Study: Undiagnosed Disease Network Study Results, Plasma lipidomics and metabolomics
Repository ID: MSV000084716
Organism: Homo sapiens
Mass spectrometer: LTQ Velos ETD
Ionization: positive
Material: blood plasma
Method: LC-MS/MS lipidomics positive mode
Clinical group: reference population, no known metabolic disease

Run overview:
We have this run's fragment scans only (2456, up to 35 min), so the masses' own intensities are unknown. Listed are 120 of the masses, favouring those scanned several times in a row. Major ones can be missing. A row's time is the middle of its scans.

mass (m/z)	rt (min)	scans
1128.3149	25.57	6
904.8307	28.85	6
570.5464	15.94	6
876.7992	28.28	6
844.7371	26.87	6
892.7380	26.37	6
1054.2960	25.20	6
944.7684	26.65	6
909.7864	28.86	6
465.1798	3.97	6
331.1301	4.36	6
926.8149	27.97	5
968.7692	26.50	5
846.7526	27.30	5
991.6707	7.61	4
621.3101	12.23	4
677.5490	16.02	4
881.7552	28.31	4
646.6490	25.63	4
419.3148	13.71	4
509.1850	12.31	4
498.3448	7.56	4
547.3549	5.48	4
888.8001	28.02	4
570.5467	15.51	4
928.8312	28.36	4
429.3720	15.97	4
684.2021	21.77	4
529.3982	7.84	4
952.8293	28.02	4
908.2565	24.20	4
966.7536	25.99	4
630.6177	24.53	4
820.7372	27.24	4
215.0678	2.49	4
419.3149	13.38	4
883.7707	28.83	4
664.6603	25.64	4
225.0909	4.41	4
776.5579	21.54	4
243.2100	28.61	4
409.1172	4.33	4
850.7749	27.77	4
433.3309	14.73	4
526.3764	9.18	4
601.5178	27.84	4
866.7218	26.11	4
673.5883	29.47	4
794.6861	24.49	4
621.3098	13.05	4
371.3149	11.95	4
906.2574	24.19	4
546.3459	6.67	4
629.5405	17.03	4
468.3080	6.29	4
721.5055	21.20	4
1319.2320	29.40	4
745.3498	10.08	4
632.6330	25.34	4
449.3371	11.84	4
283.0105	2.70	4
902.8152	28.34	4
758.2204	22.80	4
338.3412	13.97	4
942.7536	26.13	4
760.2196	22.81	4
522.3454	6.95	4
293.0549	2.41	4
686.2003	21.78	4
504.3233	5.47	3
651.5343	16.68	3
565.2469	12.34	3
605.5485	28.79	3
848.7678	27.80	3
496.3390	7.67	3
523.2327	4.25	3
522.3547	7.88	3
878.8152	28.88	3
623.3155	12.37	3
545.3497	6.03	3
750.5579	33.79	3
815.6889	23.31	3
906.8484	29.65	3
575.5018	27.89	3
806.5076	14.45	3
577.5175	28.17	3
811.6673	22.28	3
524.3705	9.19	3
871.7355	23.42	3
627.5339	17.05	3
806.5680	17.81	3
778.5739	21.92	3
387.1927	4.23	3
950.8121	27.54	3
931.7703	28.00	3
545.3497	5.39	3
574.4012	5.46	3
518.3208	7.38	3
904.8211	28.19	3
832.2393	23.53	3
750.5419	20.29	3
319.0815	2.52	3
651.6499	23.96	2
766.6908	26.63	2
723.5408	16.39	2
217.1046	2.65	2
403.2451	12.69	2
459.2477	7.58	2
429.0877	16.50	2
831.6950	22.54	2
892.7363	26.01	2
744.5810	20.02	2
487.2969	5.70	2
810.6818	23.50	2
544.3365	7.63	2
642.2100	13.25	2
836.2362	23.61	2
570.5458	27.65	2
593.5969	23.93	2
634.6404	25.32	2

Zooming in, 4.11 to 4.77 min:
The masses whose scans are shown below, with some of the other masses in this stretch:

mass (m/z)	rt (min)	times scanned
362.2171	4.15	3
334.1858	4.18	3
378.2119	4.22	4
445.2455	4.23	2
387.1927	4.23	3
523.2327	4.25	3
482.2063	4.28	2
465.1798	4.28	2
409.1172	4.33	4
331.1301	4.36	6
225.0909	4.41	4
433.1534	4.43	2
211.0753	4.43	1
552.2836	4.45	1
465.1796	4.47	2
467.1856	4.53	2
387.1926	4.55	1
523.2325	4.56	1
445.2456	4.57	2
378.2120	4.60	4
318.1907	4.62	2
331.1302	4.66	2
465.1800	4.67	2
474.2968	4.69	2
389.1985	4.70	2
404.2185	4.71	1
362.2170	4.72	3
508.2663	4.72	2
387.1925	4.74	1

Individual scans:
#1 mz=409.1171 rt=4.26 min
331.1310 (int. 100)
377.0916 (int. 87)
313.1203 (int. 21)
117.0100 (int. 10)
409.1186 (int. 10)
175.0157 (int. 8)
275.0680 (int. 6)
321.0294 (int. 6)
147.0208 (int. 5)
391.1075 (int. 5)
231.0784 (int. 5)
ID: Likely metal adduct ion. Estimated probability 0.80.

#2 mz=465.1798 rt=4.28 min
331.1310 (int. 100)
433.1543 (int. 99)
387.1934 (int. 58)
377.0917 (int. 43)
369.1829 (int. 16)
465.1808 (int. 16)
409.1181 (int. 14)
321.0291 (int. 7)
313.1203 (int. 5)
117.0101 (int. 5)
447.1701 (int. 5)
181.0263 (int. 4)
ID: Neutral losses: CH4O to 433.1543, C4H8 to 409.1181. Ranked ion formulas (unconfirmed): C20H35O8P2+ 0.56. If right, neutral C20H34O8P2, [M+H]+. Under C20H35O8P2+: peaks explained: 447.1701 C20H33O7P2+, 433.1543 C19H31O7P2+, 409.1181 C16H27O8P2+, 377.0917 C15H23O7P2+, 369.1829 C19H30O5P+, 321.0291 C11H15O7P2+, 313.1203 C15H22O5P+, 181.0263 C5H10O5P+. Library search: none.

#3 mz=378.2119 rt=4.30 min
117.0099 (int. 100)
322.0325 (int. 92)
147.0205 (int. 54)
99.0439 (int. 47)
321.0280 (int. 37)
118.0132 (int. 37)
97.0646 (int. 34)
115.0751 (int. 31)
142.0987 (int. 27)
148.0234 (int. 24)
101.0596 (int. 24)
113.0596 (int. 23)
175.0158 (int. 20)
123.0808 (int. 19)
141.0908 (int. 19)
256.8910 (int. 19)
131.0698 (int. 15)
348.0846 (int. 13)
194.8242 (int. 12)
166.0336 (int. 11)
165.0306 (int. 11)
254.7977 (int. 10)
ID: Ion formula probably C17H32NO8+. This scan alone may not settle the call.

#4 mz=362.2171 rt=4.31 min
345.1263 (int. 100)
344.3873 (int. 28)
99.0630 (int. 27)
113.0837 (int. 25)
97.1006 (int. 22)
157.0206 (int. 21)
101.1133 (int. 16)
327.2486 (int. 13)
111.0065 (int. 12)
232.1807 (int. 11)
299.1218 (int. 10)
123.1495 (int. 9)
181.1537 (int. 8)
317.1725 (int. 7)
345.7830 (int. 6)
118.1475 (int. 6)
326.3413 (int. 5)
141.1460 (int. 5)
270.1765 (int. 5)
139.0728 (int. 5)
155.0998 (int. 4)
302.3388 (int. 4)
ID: The ion is C17H32NO7+. This scan alone may not settle the call.

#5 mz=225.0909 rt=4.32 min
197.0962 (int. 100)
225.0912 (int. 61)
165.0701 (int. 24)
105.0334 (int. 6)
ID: [M+H-H2O]+ of C15H14O3; best candidate, uncertain: methyl 2-hydroxy-2,2-diphenylacetate, COC(=O)C(O)(c1ccccc1)c1ccccc1. Estimated probability 0.69.
Peak assignments:
225.0912 = precursor
197.0962 = C14H13O+ loss of CO
165.0701 = C13H9+ loss of C2H4O2
105.0334 = C7H5O+ loss of C8H8O
Ranked candidates for C15H14O3 [M+H-H2O]+:
methyl 2-hydroxy-2,2-diphenylacetate, COC(=O)C(O)(c1ccccc1)c1ccccc1, p=0.69
not listed, p=0.31

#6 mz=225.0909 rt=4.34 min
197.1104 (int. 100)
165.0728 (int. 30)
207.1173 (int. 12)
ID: The ion is C15H13O2+. This scan alone may not settle the call. Much of the strong signal is not assigned to this ion.

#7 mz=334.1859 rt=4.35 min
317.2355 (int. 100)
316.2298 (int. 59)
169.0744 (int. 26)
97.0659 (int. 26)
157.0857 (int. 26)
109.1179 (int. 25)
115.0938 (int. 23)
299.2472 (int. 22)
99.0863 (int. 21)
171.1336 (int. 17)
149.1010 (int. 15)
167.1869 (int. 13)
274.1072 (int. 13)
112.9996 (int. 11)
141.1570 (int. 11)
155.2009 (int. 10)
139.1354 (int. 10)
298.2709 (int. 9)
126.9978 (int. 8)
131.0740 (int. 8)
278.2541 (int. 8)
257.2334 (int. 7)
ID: The ion is C15H28NO7+. This scan alone may not settle the call. Much of the strong signal is not assigned to this ion.

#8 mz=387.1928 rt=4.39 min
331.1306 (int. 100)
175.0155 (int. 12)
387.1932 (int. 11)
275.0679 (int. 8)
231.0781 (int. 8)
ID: Neutral losses: C4H8 to 331.1306. Ranked ion formulas (unconfirmed): C19H32O6P+ 0.46. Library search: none.

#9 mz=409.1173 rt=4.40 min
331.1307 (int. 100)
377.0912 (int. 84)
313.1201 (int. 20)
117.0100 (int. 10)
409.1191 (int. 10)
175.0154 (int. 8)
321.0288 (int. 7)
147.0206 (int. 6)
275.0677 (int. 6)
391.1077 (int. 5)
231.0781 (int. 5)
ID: Likely metal adduct ion. Estimated probability 0.80.

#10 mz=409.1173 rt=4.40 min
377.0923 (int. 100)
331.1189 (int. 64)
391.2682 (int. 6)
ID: Likely metal adduct ion. This scan alone may not settle the call. Estimated probability 0.79.

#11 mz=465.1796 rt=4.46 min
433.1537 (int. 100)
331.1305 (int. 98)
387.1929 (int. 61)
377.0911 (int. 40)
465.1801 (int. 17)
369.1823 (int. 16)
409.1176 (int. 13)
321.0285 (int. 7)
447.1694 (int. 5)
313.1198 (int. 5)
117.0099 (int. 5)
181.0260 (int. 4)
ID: Neutral losses: CH4O to 433.1537, C4H8 to 409.1176. Ranked ion formulas (unconfirmed): C20H35O8P2+ 0.68. If right, neutral C20H34O8P2, [M+H]+. Under C20H35O8P2+: fragment formulas: 447.1694 C20H33O7P2+, 433.1537 C19H31O7P2+, 409.1176 C16H27O8P2+, 377.0911 C15H23O7P2+, 369.1823 C19H30O5P+, 321.0285 C11H15O7P2+, 313.1198 C15H22O5P+, 181.0260 C5H10O5P+. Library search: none.

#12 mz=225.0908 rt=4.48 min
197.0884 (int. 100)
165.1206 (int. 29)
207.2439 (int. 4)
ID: The ion is C15H13O2+. This scan alone may not settle the call. Much of the strong signal is not assigned to this ion.

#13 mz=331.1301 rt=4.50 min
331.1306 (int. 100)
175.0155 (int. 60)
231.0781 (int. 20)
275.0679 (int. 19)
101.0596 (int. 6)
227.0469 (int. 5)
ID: Ion formula probably C15H24O6P+. Estimated probability 0.50.
Peak assignments:
331.1306 = precursor
275.0679 = C11H16O6P+ loss of C4H8
231.0781 = C10H16O4P+ loss of C5H8O2
227.0469 = C10H12O4P+ loss of C5H12O2
175.0155 = C6H8O4P+ loss of C9H16O2
101.0596 = C5H9O2+
Ranked candidates for C15H23O6P [M+H]+:
CCCCOP(=O)(OCC1(CO)COC1)Oc1ccccc1 (in silico), p=0.15
not listed, p=0.85

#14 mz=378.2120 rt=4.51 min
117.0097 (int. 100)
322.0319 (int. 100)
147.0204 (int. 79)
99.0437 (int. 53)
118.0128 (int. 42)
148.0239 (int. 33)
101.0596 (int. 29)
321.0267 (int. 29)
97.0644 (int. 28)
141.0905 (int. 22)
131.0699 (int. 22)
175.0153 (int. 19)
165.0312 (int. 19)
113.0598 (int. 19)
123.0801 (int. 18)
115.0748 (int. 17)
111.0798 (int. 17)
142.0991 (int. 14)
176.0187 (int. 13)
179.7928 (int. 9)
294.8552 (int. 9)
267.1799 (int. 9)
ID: Ion formula probably C17H32NO8+. This scan alone may not settle the call.

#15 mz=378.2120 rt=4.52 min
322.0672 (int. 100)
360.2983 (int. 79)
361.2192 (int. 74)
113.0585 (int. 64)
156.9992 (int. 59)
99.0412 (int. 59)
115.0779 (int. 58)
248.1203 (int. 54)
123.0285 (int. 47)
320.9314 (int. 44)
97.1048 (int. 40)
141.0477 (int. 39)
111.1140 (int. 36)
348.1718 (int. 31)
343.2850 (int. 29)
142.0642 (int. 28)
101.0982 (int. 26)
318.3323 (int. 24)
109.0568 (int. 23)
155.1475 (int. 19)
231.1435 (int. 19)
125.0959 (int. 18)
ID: Ion formula probably C17H32NO8+. This scan alone may not settle the call. Much of the strong signal is not assigned to this ion.

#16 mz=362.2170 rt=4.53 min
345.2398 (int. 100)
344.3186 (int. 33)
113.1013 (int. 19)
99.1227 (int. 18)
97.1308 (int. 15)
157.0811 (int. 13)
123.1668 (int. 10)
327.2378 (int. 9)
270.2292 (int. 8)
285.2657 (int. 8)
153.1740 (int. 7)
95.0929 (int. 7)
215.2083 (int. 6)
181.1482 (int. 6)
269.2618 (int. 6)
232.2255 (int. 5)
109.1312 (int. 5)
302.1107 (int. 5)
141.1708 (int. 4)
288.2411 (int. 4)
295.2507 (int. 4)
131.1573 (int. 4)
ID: The ion is C17H32NO7+. This scan alone may not settle the call. Much of the strong signal is not assigned to this ion.

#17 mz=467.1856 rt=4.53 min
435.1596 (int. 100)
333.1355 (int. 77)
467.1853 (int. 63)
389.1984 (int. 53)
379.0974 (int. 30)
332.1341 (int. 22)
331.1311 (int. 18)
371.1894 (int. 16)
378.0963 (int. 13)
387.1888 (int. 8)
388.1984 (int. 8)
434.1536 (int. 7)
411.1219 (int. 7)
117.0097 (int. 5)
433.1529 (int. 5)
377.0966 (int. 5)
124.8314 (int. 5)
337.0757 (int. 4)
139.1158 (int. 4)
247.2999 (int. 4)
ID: Neutral losses: CH4O to 435.1596. No confident formula. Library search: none.

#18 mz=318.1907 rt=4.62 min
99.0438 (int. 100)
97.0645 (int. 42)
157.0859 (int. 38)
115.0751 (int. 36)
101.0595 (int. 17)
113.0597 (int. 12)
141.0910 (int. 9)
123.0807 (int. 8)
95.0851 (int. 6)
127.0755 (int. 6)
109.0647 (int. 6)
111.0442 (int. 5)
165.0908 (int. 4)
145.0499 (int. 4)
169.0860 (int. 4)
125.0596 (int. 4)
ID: C15H28NO6+; most likely C15H24O6 as [M+NH4]+. No structure assigned. Estimated probability 0.88.
Peak assignments:
169.0860 = C9H13O3+ loss of C6H15NO3
165.0908 = C10H13O2+
157.0859 = C8H13O3+ loss of C7H15NO3
145.0499 = C6H9O4+ loss of C9H19NO2
141.0910 = C8H13O2+ loss of C7H15NO4
127.0755 = C7H11O2+ loss of C8H17NO4
125.0596 = C7H9O2+ loss of C8H19NO4
123.0807 = C8H11O+ loss of C7H17NO5
115.0751 = C6H11O2+
113.0597 = C6H9O2+
111.0442 = C6H7O2+
109.0647 = C7H9O+
101.0595 = C5H9O2+
99.0438 = C5H7O2+
97.0645 = C6H9O+
95.0851 = C7H11+
Ranked candidates for C15H24O6 [M+NH4]+:
CC=COC1C(C2COC(C)(C)O2)OC2OC(C)(C)OC21, p=0.11
not listed, p=0.89

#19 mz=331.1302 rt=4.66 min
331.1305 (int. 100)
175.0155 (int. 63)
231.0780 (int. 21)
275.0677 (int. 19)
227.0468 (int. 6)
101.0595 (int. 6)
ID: Ion formula probably C15H24O6P+. Estimated probability 0.50.
Peak assignments:
331.1305 = precursor
275.0677 = C11H16O6P+ loss of C4H8
231.0780 = C10H16O4P+ loss of C5H8O2
227.0468 = C10H12O4P+ loss of C5H12O2
175.0155 = C6H8O4P+ loss of C9H16O2
101.0595 = C5H9O2+
Ranked candidates for C15H23O6P [M+H]+:
CCCCOP(=O)(OCC1(CO)COC1)Oc1ccccc1 (in silico), p=0.15
not listed, p=0.85

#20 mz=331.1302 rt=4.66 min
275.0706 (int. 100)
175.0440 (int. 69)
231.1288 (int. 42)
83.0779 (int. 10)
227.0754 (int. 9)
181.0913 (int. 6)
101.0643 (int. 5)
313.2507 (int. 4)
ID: Ion formula probably C18H15N6O+. Possibly formed in the source. Much of the strong signal is not assigned to this ion.

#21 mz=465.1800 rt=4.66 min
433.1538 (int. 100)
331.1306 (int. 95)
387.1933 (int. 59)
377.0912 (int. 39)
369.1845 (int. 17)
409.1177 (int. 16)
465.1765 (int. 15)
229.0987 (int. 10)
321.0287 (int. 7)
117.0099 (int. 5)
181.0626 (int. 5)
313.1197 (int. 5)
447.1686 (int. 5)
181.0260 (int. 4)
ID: Neutral losses: CH4O to 433.1538, C4H8 to 409.1177. No confident formula. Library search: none.

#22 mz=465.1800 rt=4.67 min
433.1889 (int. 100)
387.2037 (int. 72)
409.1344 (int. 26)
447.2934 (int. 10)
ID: Ranked ion formulas (unconfirmed): C21H29N4O6S+ 0.17. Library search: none.

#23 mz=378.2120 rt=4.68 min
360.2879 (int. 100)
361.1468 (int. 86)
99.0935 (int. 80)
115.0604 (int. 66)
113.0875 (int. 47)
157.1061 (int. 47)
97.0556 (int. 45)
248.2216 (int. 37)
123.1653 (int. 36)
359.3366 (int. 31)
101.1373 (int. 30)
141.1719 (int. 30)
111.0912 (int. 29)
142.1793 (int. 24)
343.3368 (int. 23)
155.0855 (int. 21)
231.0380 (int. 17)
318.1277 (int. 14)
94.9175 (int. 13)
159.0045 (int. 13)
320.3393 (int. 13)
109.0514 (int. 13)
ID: Ion formula probably C17H32NO8+. This scan alone may not settle the call. Much of the strong signal is not assigned to this ion.

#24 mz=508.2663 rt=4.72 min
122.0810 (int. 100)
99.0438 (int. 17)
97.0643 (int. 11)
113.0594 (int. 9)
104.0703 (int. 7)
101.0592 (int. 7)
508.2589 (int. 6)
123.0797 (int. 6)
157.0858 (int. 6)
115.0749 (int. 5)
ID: Low-mass fragments fit 157.0858 C8H13O3+, 122.0810 C4H12NO3+, 113.0594 C6H9O2+, 104.0703 C4H10NO2+, 99.0438 C5H7O2+. No confident formula. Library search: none.

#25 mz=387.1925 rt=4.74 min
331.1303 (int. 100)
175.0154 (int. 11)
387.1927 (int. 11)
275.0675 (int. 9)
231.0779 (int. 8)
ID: Neutral losses: C4H8 to 331.1303. Ranked ion formulas (unconfirmed): C19H32O6P+ 0.58; C24H28NaO3+ 0.09. Under C19H32O6P+: fragment formulas: 331.1303 C15H24O6P+, 275.0675 C11H16O6P+, 231.0779 C10H16O4P+, 175.0154 C6H8O4P+. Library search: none.

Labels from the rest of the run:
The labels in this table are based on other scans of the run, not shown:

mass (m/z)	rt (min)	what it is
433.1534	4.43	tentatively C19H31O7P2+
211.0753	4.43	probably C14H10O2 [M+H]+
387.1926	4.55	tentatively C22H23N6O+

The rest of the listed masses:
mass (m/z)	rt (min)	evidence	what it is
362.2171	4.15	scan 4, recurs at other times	probably C17H32NO7+ (perhaps background, or a peak's tail)
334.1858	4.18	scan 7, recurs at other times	probably C15H28NO7+ (the spectrum may be mixed) (perhaps background, or a peak's tail)
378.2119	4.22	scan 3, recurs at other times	tentatively C17H32NO8+ (perhaps background, or a peak's tail)
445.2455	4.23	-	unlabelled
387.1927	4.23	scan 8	unlabelled
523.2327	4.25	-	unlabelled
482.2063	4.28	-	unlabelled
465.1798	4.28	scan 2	unlabelled
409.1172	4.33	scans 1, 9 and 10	probably a metal adduct ion
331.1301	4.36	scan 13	tentatively C15H24O6P+
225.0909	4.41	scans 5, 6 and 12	tentatively methyl 2-hydroxy-2,2-diphenylacetate, C15H14O3 [M+H-H2O]+
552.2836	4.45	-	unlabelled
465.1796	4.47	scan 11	unlabelled
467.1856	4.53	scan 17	unlabelled
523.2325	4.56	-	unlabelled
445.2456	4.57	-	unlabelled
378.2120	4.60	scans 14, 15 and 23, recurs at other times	tentatively C17H32NO8+ (perhaps background, or a peak's tail)
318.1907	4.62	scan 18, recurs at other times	probably C15H24O6 [M+NH4]+ (perhaps background, or a peak's tail)
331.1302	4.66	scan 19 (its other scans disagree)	tentatively C15H24O6P+
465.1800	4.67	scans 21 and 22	unlabelled
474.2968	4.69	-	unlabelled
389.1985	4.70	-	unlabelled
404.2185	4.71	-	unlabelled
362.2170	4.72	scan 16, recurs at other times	probably C17H32NO7+ (the spectrum may be mixed) (perhaps background, or a peak's tail)
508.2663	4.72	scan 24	unlabelled
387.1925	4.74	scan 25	unlabelled